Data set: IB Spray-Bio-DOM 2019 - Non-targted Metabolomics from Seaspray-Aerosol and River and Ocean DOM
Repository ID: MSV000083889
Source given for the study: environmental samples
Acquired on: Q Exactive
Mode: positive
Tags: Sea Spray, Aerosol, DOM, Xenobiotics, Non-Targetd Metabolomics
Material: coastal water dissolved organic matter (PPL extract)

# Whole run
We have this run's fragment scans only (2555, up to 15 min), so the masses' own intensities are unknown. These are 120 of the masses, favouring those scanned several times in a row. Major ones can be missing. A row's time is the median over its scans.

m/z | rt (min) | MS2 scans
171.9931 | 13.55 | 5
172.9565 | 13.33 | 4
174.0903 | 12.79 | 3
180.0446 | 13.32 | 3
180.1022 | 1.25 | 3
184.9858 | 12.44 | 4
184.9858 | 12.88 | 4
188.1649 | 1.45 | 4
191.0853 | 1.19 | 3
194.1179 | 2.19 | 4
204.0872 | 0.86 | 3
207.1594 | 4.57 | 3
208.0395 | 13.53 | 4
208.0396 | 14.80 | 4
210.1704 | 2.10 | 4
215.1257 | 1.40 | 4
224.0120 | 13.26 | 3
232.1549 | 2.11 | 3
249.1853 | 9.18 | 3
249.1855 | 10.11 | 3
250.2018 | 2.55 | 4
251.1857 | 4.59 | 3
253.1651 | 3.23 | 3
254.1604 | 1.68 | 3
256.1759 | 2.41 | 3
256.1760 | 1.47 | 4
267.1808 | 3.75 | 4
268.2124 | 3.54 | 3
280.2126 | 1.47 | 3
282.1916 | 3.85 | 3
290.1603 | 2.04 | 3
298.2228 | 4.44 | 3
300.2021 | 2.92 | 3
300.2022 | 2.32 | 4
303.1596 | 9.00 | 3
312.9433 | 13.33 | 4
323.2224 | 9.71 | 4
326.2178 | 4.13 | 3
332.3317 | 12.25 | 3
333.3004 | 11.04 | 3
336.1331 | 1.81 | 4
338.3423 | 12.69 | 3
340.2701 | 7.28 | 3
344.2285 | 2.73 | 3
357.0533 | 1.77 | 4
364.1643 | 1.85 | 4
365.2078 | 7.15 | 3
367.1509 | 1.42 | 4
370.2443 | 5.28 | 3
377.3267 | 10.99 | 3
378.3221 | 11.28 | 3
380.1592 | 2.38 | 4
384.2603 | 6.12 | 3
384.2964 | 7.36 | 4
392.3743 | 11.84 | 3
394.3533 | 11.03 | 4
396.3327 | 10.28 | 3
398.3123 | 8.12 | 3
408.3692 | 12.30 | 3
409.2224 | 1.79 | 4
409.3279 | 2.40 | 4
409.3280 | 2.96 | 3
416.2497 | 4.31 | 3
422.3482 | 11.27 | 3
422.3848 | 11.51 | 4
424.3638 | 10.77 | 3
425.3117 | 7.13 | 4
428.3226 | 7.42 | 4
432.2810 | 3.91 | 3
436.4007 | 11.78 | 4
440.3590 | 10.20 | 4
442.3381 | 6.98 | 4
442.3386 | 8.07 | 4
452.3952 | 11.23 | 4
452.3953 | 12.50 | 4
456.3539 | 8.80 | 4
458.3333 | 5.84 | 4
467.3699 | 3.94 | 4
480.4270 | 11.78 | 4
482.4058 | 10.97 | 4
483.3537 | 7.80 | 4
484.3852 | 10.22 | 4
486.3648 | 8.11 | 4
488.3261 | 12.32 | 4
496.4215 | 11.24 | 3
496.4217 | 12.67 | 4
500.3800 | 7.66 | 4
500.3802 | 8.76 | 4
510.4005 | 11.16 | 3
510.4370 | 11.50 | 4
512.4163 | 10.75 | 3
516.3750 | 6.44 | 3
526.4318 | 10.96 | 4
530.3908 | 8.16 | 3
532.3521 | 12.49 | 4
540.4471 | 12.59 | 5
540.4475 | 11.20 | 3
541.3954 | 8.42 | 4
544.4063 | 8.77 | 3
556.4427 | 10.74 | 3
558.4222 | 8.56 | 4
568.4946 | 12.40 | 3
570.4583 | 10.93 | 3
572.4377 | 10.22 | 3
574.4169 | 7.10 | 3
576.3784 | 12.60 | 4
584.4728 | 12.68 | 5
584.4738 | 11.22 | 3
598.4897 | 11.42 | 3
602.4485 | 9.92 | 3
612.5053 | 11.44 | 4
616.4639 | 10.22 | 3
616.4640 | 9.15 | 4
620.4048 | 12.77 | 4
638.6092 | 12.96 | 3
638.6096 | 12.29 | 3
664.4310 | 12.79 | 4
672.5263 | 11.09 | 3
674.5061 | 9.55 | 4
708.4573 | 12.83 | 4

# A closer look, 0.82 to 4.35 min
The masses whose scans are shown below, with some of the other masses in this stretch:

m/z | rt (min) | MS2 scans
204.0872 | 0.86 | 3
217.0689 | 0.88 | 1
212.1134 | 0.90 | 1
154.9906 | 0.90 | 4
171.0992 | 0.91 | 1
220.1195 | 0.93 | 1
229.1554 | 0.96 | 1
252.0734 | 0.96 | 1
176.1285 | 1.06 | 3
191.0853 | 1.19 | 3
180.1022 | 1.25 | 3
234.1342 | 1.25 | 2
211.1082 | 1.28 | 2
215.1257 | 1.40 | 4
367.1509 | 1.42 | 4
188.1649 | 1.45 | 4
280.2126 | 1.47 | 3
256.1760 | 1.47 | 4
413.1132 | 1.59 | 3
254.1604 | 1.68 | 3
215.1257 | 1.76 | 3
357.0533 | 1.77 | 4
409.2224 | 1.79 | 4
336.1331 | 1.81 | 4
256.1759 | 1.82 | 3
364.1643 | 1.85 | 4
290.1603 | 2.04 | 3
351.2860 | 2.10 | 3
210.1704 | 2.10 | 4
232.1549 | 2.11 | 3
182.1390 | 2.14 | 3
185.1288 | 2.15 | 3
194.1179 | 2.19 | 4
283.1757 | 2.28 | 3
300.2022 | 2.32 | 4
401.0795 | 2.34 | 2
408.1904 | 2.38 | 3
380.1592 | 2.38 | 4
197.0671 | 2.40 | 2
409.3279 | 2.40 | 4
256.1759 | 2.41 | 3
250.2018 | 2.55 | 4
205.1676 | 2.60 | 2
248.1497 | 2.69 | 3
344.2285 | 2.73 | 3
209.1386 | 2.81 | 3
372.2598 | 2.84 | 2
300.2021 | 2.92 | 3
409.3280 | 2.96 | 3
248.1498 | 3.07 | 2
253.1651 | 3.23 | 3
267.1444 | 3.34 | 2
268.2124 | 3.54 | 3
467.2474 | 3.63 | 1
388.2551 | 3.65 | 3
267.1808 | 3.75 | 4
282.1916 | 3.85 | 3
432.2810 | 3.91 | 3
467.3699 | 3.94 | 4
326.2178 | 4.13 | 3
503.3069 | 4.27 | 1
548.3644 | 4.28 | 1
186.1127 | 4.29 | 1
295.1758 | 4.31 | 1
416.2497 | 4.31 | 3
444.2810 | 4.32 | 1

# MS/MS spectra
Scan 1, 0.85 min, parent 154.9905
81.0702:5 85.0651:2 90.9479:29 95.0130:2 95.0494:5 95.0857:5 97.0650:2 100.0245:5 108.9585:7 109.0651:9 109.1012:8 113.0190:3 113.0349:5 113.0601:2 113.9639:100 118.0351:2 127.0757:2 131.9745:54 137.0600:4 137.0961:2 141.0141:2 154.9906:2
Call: Probably not a sample metabolite as such: iron adduct ion, FeC4H7N2O+.

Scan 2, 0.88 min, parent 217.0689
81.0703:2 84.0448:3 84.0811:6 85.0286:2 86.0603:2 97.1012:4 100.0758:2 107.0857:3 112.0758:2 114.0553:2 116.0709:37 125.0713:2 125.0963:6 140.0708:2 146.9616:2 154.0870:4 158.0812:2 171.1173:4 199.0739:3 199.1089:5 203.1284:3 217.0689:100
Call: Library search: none. No formula scored well. Low-mass fragments fit 114.0553 C5H8NO2+, 86.0603 C4H8NO+, 84.0448 C4H6NO+.

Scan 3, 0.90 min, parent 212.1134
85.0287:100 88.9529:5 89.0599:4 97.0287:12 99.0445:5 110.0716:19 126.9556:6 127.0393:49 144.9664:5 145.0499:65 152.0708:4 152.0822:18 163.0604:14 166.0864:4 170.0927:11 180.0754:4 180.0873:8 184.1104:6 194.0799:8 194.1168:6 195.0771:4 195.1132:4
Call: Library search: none. No formula scored well. Low-mass fragments fit 170.0927 C7H12N3O2+, 152.0822 C7H10N3O+, 110.0716 C5H8N3+. Often a marker: 110.0716 (histidine immonium); isomers are possible.

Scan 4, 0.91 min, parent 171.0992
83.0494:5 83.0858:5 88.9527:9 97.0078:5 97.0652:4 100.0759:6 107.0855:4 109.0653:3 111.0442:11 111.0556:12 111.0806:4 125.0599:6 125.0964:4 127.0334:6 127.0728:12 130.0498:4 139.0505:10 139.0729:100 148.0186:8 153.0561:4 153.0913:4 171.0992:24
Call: Tentatively 2-N-(methoxymethyl)-1,3,5-triazine-2,4,6-triamine, COCNc1nc(N)nc(N)n1 or a related isomer (C5H10N6O, [M+H]+).
Structure candidates for C5H10N6O [M+H]+, most likely first: 0.37 2-N-(methoxymethyl)-1,3,5-triazine-2,4,6-triamine, COCNc1nc(N)nc(N)n1; 0.63 something else

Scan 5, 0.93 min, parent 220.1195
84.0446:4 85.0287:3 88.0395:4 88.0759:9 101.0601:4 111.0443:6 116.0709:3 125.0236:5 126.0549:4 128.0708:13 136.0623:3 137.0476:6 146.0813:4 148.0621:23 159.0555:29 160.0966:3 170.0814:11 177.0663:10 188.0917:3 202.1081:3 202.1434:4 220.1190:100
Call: Composition C9H18NO5+; not identified further.
Peak formulas, by exact mass: 84.0446 C4H6NO+; 85.0287 C4H5O2+; 88.0395 C3H6NO2+; 88.0759 C4H10NO+; 101.0601 C5H9O2+; 111.0443 C6H7O2+; 116.0709 C5H10NO2+; 125.0236 C6H5O3+; 126.0549 C6H8NO2+; 128.0708 C6H10NO2+ (loss of C3H8O3); 137.0476 C7H7NO2+•; 146.0813 C6H12NO3+ (loss of C3H6O2); 160.0966 C7H14NO3+ (loss of C2H4O2); 170.0814 C8H12NO3+; 188.0917 C8H14NO4+ (loss of CH4O); 202.1081 C9H16NO4+ (loss of H2O); 220.1190 precursor

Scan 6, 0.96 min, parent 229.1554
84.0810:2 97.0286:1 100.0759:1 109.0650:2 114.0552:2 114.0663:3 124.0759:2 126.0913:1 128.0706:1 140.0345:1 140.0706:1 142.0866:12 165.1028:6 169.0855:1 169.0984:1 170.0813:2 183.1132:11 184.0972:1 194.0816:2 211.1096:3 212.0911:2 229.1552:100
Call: C11H21N2O3+; most likely C11H20N2O3 as [M+H]+. No structure assigned. A better scan would help confirm this.
Peak formulas, by exact mass: 84.0810 C5H10N+; 97.0286 C5H5O2+; 100.0759 C5H10NO+; 109.0650 C7H9O+; 114.0552 C5H8NO2+; 124.0759 C7H10NO+; 126.0913 C7H12NO+; 128.0706 C6H10NO2+; 140.0706 C7H10NO2+ (loss of C4H11NO); 142.0866 C7H12NO2+ (loss of C4H9NO); 165.1028 C9H13N2O+; 169.0855 C9H13O3+ (loss of C2H8N2); 169.0984 C8H13N2O2+ (loss of C3H8O); 170.0813 C8H12NO3+ (loss of C3H9N); 183.1132 C9H15N2O2+ (loss of C2H6O); 184.0972 C9H14NO3+ (loss of C2H7N); 229.1552 precursor

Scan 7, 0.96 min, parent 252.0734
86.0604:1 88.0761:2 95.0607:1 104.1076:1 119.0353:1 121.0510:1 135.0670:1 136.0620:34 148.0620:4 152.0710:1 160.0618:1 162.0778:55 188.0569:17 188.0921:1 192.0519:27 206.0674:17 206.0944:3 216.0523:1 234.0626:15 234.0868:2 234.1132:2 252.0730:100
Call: Likely 2-(9H-purin-6-ylamino)butanedioic acid, O=C(O)CC(Nc1ncnc2[nH]cnc12)C(=O)O (C9H9N5O4, [M+H]+). Likely class: Carboxylic acids and derivatives.
Peak formulas, by exact mass: 136.0620 C5H6N5+ protonated adenine; 148.0620 C6H6N5+; 162.0778 C7H8N5+ (loss of C2H2O4); 188.0569 C8H6N5O+ (loss of CH2O2 + H2O); 192.0519 C7H6N5O2+ (*C(Nc1ncnc2[nH]cnc12)C(=O)O); 206.0674 C8H8N5O2+ (loss of CH2O2); 234.0626 C9H8N5O3+ (loss of H2O); 252.0730 precursor
Structure candidates for C9H9N5O4 [M+H]+, most likely first: 0.70 2-(9H-purin-6-ylamino)butanedioic acid, O=C(O)CC(Nc1ncnc2[nH]cnc12)C(=O)O; 0.30 something else

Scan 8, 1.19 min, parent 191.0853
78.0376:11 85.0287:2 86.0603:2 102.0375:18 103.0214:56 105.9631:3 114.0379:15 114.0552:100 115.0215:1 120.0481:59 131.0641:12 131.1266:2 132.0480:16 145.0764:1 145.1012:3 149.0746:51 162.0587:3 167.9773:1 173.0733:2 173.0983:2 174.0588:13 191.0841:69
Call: C7H15N2O2S+; most likely C7H14N2O2S as [M+H]+. No structure assigned. Likely class: Carboxylic acids and derivatives.
Peak formulas, by exact mass: 78.0376 C2H8NS+; 102.0375 C4H8NS+ (loss of C3H7NO2); 103.0214 C4H7OS+ (loss of C3H8N2O); 114.0379 C5H8NS+ (loss of C2H7NO2); 114.0552 C5H8NO2+ (loss of C2H7NS); 120.0481 C4H10NOS+ (loss of C3H5NO); 131.0641 C5H11N2S+ (loss of C2H4O2); 132.0480 C5H10NOS+ (loss of C2H5NO); 149.0746 C5H13N2OS+ (loss of C2H2O); 174.0588 C7H12NO2S+ (loss of NH3); 191.0841 precursor
Structure candidates for C7H14N2O2S [M+H]+, most likely first: 0.38 S-[2-(3-aminopropanoylamino)ethyl] ethanethioate, CC(=O)SCCNC(=O)CCN; 0.04 CC(=O)NCCC(=O)SCCN (in silico); 0.58 something else

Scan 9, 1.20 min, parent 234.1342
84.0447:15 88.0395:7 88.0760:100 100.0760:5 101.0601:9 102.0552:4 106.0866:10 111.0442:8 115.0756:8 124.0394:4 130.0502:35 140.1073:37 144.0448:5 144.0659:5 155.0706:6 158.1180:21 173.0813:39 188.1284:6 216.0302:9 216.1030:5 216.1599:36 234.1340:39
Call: C10H20NO5+; most likely C10H19NO5 as [M+H]+. No structure assigned.
Peak formulas, by exact mass: 84.0447 C4H6NO+; 88.0395 C3H6NO2+; 88.0760 C4H10NO+; 100.0760 C5H10NO+; 101.0601 C5H9O2+; 106.0866 C4H12NO2+; 111.0442 C6H7O2+; 115.0756 C6H11O2+; 124.0394 C6H6NO2+; 130.0502 C5H8NO3+; 140.1073 C8H14NO+ (loss of C2H6O4); 144.0659 C6H10NO3+ (loss of C4H10O2); 155.0706 C8H11O3+; 158.1180 C8H16NO2+ (loss of C2H4O3); 173.0813 C8H13O4+ (loss of C2H7NO); 188.1284 C9H18NO3+ (loss of CH2O2); 234.1340 precursor

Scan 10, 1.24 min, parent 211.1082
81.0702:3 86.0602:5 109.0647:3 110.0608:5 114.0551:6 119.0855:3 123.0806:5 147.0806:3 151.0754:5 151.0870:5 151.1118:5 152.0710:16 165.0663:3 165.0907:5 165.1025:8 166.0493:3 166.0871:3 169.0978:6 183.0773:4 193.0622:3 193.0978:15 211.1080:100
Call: Composition C10H15N2O3+; not identified further.
Peak formulas, by exact mass: 81.0702 C6H9+; 86.0602 C4H8NO+; 109.0647 C7H9O+; 110.0608 C6H8NO+; 114.0551 C5H8NO2+ (loss of C5H7NO); 119.0855 C9H11+ (loss of CH4N2O3); 123.0806 C8H11O+ (loss of C2H4N2O2); 151.0754 C9H11O2+ (loss of CH4N2O); 151.0870 C8H11N2O+ (loss of C2H4O2); 152.0710 C8H10NO2+ (loss of C2H5NO); 165.0663 C8H9N2O2+ (loss of C2H6O); 165.1025 C9H13N2O+ (loss of CH2O2); 166.0493 C8H8NO3+ (loss of C2H7N); 166.0871 C9H12NO2+ (loss of CH3NO); 169.0978 C8H13N2O2+ (loss of C2H2O); 183.0773 C8H11N2O3+ (loss of C2H4); 193.0978 C10H13N2O2+ (loss of H2O); 211.1080 precursor

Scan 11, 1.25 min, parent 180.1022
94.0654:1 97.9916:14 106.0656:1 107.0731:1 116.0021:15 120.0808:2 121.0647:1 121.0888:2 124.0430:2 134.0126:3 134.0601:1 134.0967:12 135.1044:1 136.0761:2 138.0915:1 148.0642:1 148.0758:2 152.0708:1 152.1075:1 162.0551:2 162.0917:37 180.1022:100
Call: C10H14NO2+; most likely C10H13NO2 as [M+H]+. No structure assigned.
Peak formulas, by exact mass: 120.0808 C8H10N+ (loss of C2H4O2); 134.0967 C9H12N+ (loss of CH2O2); 136.0761 C8H10NO+ (loss of C2H4O); 148.0758 C9H10NO+ (loss of CH4O); 162.0917 C10H12NO+ (loss of H2O); 180.1022 precursor
Structure candidates for C10H13NO2 [M+H]+, most likely first: 0.20 fusaric acid, CCCCc1ccc(C(=O)O)nc1; 0.04 3-(5-ethyl-2-pyridinyl)propanoic acid, CCc1ccc(CCC(=O)O)nc1; 0.76 something else

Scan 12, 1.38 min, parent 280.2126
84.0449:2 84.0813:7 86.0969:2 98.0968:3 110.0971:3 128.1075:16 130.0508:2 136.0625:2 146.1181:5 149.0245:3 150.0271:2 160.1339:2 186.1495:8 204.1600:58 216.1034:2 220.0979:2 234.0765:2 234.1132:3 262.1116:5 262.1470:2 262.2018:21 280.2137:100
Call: C13H30NO5+; most likely C13H29NO5 as [M+H]+. No structure assigned.
Peak formulas, by exact mass: 84.0449 C4H6NO+; 84.0813 C5H10N+; 98.0968 C6H12N+; 110.0971 C7H12N+; 128.1075 C7H14NO+; 130.0508 C5H8NO3+; 146.1181 C7H16NO2+; 186.1495 C10H20NO2+; 204.1600 C10H22NO3+ (loss of C3H8O2); 262.2018 C13H28NO4+ (loss of H2O); 280.2137 precursor

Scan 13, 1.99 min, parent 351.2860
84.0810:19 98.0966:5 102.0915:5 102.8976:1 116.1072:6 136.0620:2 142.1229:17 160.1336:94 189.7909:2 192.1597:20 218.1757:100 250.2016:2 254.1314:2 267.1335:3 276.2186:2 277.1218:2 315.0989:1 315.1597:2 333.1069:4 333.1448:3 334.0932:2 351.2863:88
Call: Tentatively CC(O)COC(C)CN(CCN(CC(C)O)CC(C)O)CC(C)O (C17H38N2O5, [M+H]+).
Peak formulas, by exact mass: 84.0810 C5H10N+; 98.0966 C6H12N+; 102.0915 C5H12NO+; 116.1072 C6H14NO+; 142.1229 C8H16NO+; 160.1336 C8H18NO2+; 192.1597 C9H22NO3+; 218.1757 C11H24NO3+; 351.2863 precursor
Structure candidates for C17H38N2O5 [M+H]+, most likely first: 0.60 CC(O)COC(C)CN(CCN(CC(C)O)CC(C)O)CC(C)O; 0.40 something else

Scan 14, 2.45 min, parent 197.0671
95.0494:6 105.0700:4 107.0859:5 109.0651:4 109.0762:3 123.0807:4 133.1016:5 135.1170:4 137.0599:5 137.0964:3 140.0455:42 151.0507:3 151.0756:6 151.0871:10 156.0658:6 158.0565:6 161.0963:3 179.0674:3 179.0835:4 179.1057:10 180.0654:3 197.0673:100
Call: C7H9N4O3+; most likely C7H8N4O3 as [M+H]+. No structure assigned.

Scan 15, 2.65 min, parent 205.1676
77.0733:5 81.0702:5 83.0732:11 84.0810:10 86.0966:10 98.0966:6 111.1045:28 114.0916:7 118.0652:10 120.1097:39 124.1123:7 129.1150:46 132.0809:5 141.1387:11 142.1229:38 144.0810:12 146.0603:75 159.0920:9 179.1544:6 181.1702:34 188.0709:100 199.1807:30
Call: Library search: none. No formula scored well. Low-mass fragments fit 141.1387 C8H17N2+, 124.1123 C8H14N+, 114.0916 C6H12NO+, 98.0966 C6H12N+, 86.0966 C5H12N+, 84.0810 C5H10N+, 81.0702 C6H9+.

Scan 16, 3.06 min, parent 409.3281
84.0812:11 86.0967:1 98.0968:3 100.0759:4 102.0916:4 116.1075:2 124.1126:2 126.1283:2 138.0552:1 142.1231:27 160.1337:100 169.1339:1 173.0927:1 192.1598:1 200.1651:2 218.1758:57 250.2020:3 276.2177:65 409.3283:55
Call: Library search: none. Ranked ion formulas (unconfirmed): C20H45N2O6+ 0.33. Low-mass fragments fit 160.1337 C8H18NO2+, 142.1231 C8H16NO+, 84.0812 C5H10N+.

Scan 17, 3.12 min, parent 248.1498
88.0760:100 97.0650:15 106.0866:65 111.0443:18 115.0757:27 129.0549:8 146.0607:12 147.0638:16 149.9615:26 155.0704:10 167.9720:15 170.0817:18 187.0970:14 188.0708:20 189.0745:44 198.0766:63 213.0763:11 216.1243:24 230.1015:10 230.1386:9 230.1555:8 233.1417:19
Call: C11H22NO5+; most likely C11H21NO5 as [M+H]+. No structure assigned.
Peak formulas, by exact mass: 88.0760 C4H10NO+; 97.0650 C6H9O+; 106.0866 C4H12NO2+; 111.0443 C6H7O2+; 115.0757 C6H11O2+; 129.0549 C6H9O3+; 146.0607 C9H8NO+; 155.0704 C8H11O3+; 170.0817 C8H12NO3+; 187.0970 C9H15O4+ (loss of C2H7NO); 216.1243 C10H18NO4+ (loss of CH4O); 230.1386 C11H20NO4+ (loss of H2O)

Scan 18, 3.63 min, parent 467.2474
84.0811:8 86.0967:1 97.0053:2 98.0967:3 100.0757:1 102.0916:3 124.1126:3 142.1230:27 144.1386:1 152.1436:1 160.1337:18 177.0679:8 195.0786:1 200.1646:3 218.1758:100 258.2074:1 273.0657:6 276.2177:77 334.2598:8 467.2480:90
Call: Composition C19H40NaO11+; not identified further. Another ion of the same compound would help confirm this. Much of the strong signal is not assigned to this ion.

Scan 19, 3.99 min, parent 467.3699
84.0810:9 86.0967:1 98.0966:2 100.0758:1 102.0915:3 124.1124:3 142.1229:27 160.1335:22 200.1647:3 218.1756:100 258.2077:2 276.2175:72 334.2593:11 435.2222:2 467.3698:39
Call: Ion formula probably C23H51N2O7+.
Peak formulas, by exact mass: 84.0810 C5H10N+; 142.1229 C8H16NO+; 160.1335 C8H18NO2+; 218.1756 C11H24NO3+; 276.2175 C14H30NO4+; 334.2593 C17H36NO5+; 467.3698 precursor

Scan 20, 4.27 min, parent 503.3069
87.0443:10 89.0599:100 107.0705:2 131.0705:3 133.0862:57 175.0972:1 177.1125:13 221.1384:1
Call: [M+H]+ of undecaethylene glycol (C22H46O12); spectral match. OCCOCCOCCOCCOCCOCCOCCOCCOCCOCCOCCO. Compound class: Organooxygen compounds.
Peak formulas, by exact mass: 87.0443 C4H7O2+; 89.0599 C4H9O2+ (*CCOCCO); 107.0705 C4H11O3+ (*OCCOCCO); 131.0705 C6H11O3+; 175.0972 C8H15O4+; 177.1125 C8H17O4+ (*CCOCCOCCOCCO); 221.1384 C10H21O5+ (*CCOCCOCCOCCOCCO)

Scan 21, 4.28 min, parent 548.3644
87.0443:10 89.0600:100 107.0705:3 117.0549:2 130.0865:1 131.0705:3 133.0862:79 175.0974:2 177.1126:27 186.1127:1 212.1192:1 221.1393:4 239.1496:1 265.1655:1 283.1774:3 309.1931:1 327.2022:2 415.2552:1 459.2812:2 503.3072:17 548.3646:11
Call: C24H54NO12+; most likely C24H50O12 as [M+NH4]+. No structure assigned. Likely class: Organooxygen compounds.
Peak formulas, by exact mass: 87.0443 C4H7O2+; 89.0600 C4H9O2+; 177.1126 C8H17O4+; 221.1393 C10H21O5+; 503.3072 C22H47O12+ (loss of C2H7N); 548.3646 precursor
Structure candidates for C24H50O12 [M+NH4]+, most likely first: 0.13 CCOCCOCCOCCOCCOCCOCCOCCOCCOCCOCCOCCO (in silico); 0.87 something else

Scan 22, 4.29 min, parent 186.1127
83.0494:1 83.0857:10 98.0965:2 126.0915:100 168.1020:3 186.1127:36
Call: Composition C9H16NO3+; not identified further.
Peak formulas, by exact mass: 83.0857 C6H11+; 126.0915 C7H12NO+ (loss of C2H4O2); 186.1127 precursor

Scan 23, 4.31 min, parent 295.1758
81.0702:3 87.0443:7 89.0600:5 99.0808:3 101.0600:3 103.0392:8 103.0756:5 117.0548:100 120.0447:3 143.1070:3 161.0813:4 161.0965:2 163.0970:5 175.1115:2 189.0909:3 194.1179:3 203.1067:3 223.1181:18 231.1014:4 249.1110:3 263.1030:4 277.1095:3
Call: C13H27O7+; most likely C13H26O7 as [M+H]+. No structure assigned. Likely class: Carboxylic acids and derivatives.
Peak formulas, by exact mass: 87.0443 C4H7O2+; 89.0600 C4H9O2+; 103.0392 C4H7O3+; 103.0756 C5H11O2+; 117.0548 C5H9O3+; 161.0813 C7H13O4+; 163.0970 C7H15O4+; 223.1181 C9H19O6+ (loss of C4H8O)

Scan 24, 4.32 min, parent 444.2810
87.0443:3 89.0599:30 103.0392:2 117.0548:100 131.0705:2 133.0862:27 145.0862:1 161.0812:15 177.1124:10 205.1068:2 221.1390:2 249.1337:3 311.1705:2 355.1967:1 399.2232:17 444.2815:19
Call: Composition C19H42NO10+; not identified further. Likely class: Carboxylic acids and derivatives.
Peak formulas, by exact mass: 89.0599 C4H9O2+; 117.0548 C5H9O3+; 161.0812 C7H13O4+; 177.1124 C8H17O4+; 399.2232 C17H35O10+ (loss of C2H7N); 444.2815 precursor

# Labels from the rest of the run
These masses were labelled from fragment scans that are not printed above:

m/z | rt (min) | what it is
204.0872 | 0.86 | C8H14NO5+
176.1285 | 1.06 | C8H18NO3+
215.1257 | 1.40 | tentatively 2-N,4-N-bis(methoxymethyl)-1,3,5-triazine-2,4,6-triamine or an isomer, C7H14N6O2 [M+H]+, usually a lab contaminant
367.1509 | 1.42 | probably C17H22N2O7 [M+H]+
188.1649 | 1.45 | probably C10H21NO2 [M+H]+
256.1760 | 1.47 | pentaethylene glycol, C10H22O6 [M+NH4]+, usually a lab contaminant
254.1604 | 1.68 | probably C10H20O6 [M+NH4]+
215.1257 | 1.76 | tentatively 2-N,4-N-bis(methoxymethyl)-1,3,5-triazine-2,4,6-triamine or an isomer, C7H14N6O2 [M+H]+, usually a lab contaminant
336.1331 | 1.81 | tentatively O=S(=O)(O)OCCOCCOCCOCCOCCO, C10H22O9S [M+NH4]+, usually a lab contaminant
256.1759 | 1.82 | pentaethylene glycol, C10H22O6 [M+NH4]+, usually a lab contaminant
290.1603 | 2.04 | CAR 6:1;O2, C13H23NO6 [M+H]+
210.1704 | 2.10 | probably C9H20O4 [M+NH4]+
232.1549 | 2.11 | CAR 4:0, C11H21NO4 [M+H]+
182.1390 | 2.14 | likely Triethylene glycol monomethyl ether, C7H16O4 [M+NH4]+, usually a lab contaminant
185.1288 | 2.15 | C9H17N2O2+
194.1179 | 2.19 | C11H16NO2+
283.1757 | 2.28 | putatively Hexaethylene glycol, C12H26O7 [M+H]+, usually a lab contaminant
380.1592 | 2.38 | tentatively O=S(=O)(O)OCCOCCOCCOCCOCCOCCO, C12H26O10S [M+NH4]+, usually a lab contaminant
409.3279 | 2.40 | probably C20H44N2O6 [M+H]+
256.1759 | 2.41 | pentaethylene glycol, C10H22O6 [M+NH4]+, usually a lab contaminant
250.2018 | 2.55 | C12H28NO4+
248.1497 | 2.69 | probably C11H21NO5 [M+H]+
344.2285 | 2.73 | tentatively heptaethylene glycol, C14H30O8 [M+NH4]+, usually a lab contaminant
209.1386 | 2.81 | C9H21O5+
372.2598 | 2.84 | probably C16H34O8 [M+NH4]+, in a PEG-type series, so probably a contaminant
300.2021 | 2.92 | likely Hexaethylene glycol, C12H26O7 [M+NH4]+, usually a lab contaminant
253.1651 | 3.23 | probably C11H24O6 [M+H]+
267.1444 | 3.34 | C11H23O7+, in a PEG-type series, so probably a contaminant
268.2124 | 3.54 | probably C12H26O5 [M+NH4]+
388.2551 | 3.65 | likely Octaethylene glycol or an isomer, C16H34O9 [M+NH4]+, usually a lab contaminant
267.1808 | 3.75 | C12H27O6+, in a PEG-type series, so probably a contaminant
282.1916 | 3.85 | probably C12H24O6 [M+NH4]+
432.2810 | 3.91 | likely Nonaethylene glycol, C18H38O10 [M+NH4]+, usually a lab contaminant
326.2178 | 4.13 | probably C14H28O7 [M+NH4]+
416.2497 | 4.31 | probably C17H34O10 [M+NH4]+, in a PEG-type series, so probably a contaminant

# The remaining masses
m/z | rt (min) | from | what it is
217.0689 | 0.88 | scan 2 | unknown
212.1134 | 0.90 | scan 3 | unknown
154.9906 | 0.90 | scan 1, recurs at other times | probably an iron adduct ion (perhaps background, or a peak's tail)
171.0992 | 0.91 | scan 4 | tentatively 2-N-(methoxymethyl)-1,3,5-triazine-2,4,6-triamine or an isomer, C5H10N6O [M+H]+
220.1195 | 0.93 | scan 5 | C9H18NO5+
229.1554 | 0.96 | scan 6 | probably C11H20N2O3 [M+H]+
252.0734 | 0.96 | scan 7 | likely 2-(9H-purin-6-ylamino)butanedioic acid, C9H9N5O4 [M+H]+
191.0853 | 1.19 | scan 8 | probably C7H14N2O2S [M+H]+
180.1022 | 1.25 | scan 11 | probably C10H13NO2 [M+H]+
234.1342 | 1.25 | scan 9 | probably C10H19NO5 [M+H]+
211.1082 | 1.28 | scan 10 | C10H15N2O3+
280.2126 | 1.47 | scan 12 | probably C13H29NO5 [M+H]+
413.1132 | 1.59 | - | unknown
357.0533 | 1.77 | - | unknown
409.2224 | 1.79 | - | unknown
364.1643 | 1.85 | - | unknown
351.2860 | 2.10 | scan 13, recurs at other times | tentatively CC(O)COC(C)CN(CCN(CC(C)O)CC(C)O)CC(C)O, C17H38N2O5 [M+H]+, usually a lab contaminant (perhaps background, or a peak's tail)
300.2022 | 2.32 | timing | probably [M+NH4]+ of the molecule that gives 283.1757 (putatively Hexaethylene glycol), usually a lab contaminant
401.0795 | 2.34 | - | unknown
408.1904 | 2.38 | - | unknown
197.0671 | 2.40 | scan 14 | probably C7H8N4O3 [M+H]+
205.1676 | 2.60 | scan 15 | unknown
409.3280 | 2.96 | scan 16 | unknown
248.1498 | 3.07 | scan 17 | probably C11H21NO5 [M+H]+
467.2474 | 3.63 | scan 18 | probably C19H40NaO11+ (the spectrum may be mixed)
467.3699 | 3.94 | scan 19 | tentatively C23H51N2O7+
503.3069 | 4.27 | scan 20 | putatively undecaethylene glycol, C22H46O12 [M+H]+, usually a lab contaminant
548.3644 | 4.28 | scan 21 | probably C24H50O12 [M+NH4]+, in a PEG-type series, so probably a contaminant
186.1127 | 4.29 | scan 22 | C9H16NO3+
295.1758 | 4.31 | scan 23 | probably C13H26O7 [M+H]+
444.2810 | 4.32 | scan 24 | C19H42NO10+, in a PEG-type series, so probably a contaminant

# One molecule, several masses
- At 2.28 min, 2 masses probably come from one molecule, putatively Hexaethylene glycol (C12H26O7), usually a lab contaminant: 283.1757 [M+H]+ and 300.2022 [M+NH4]+.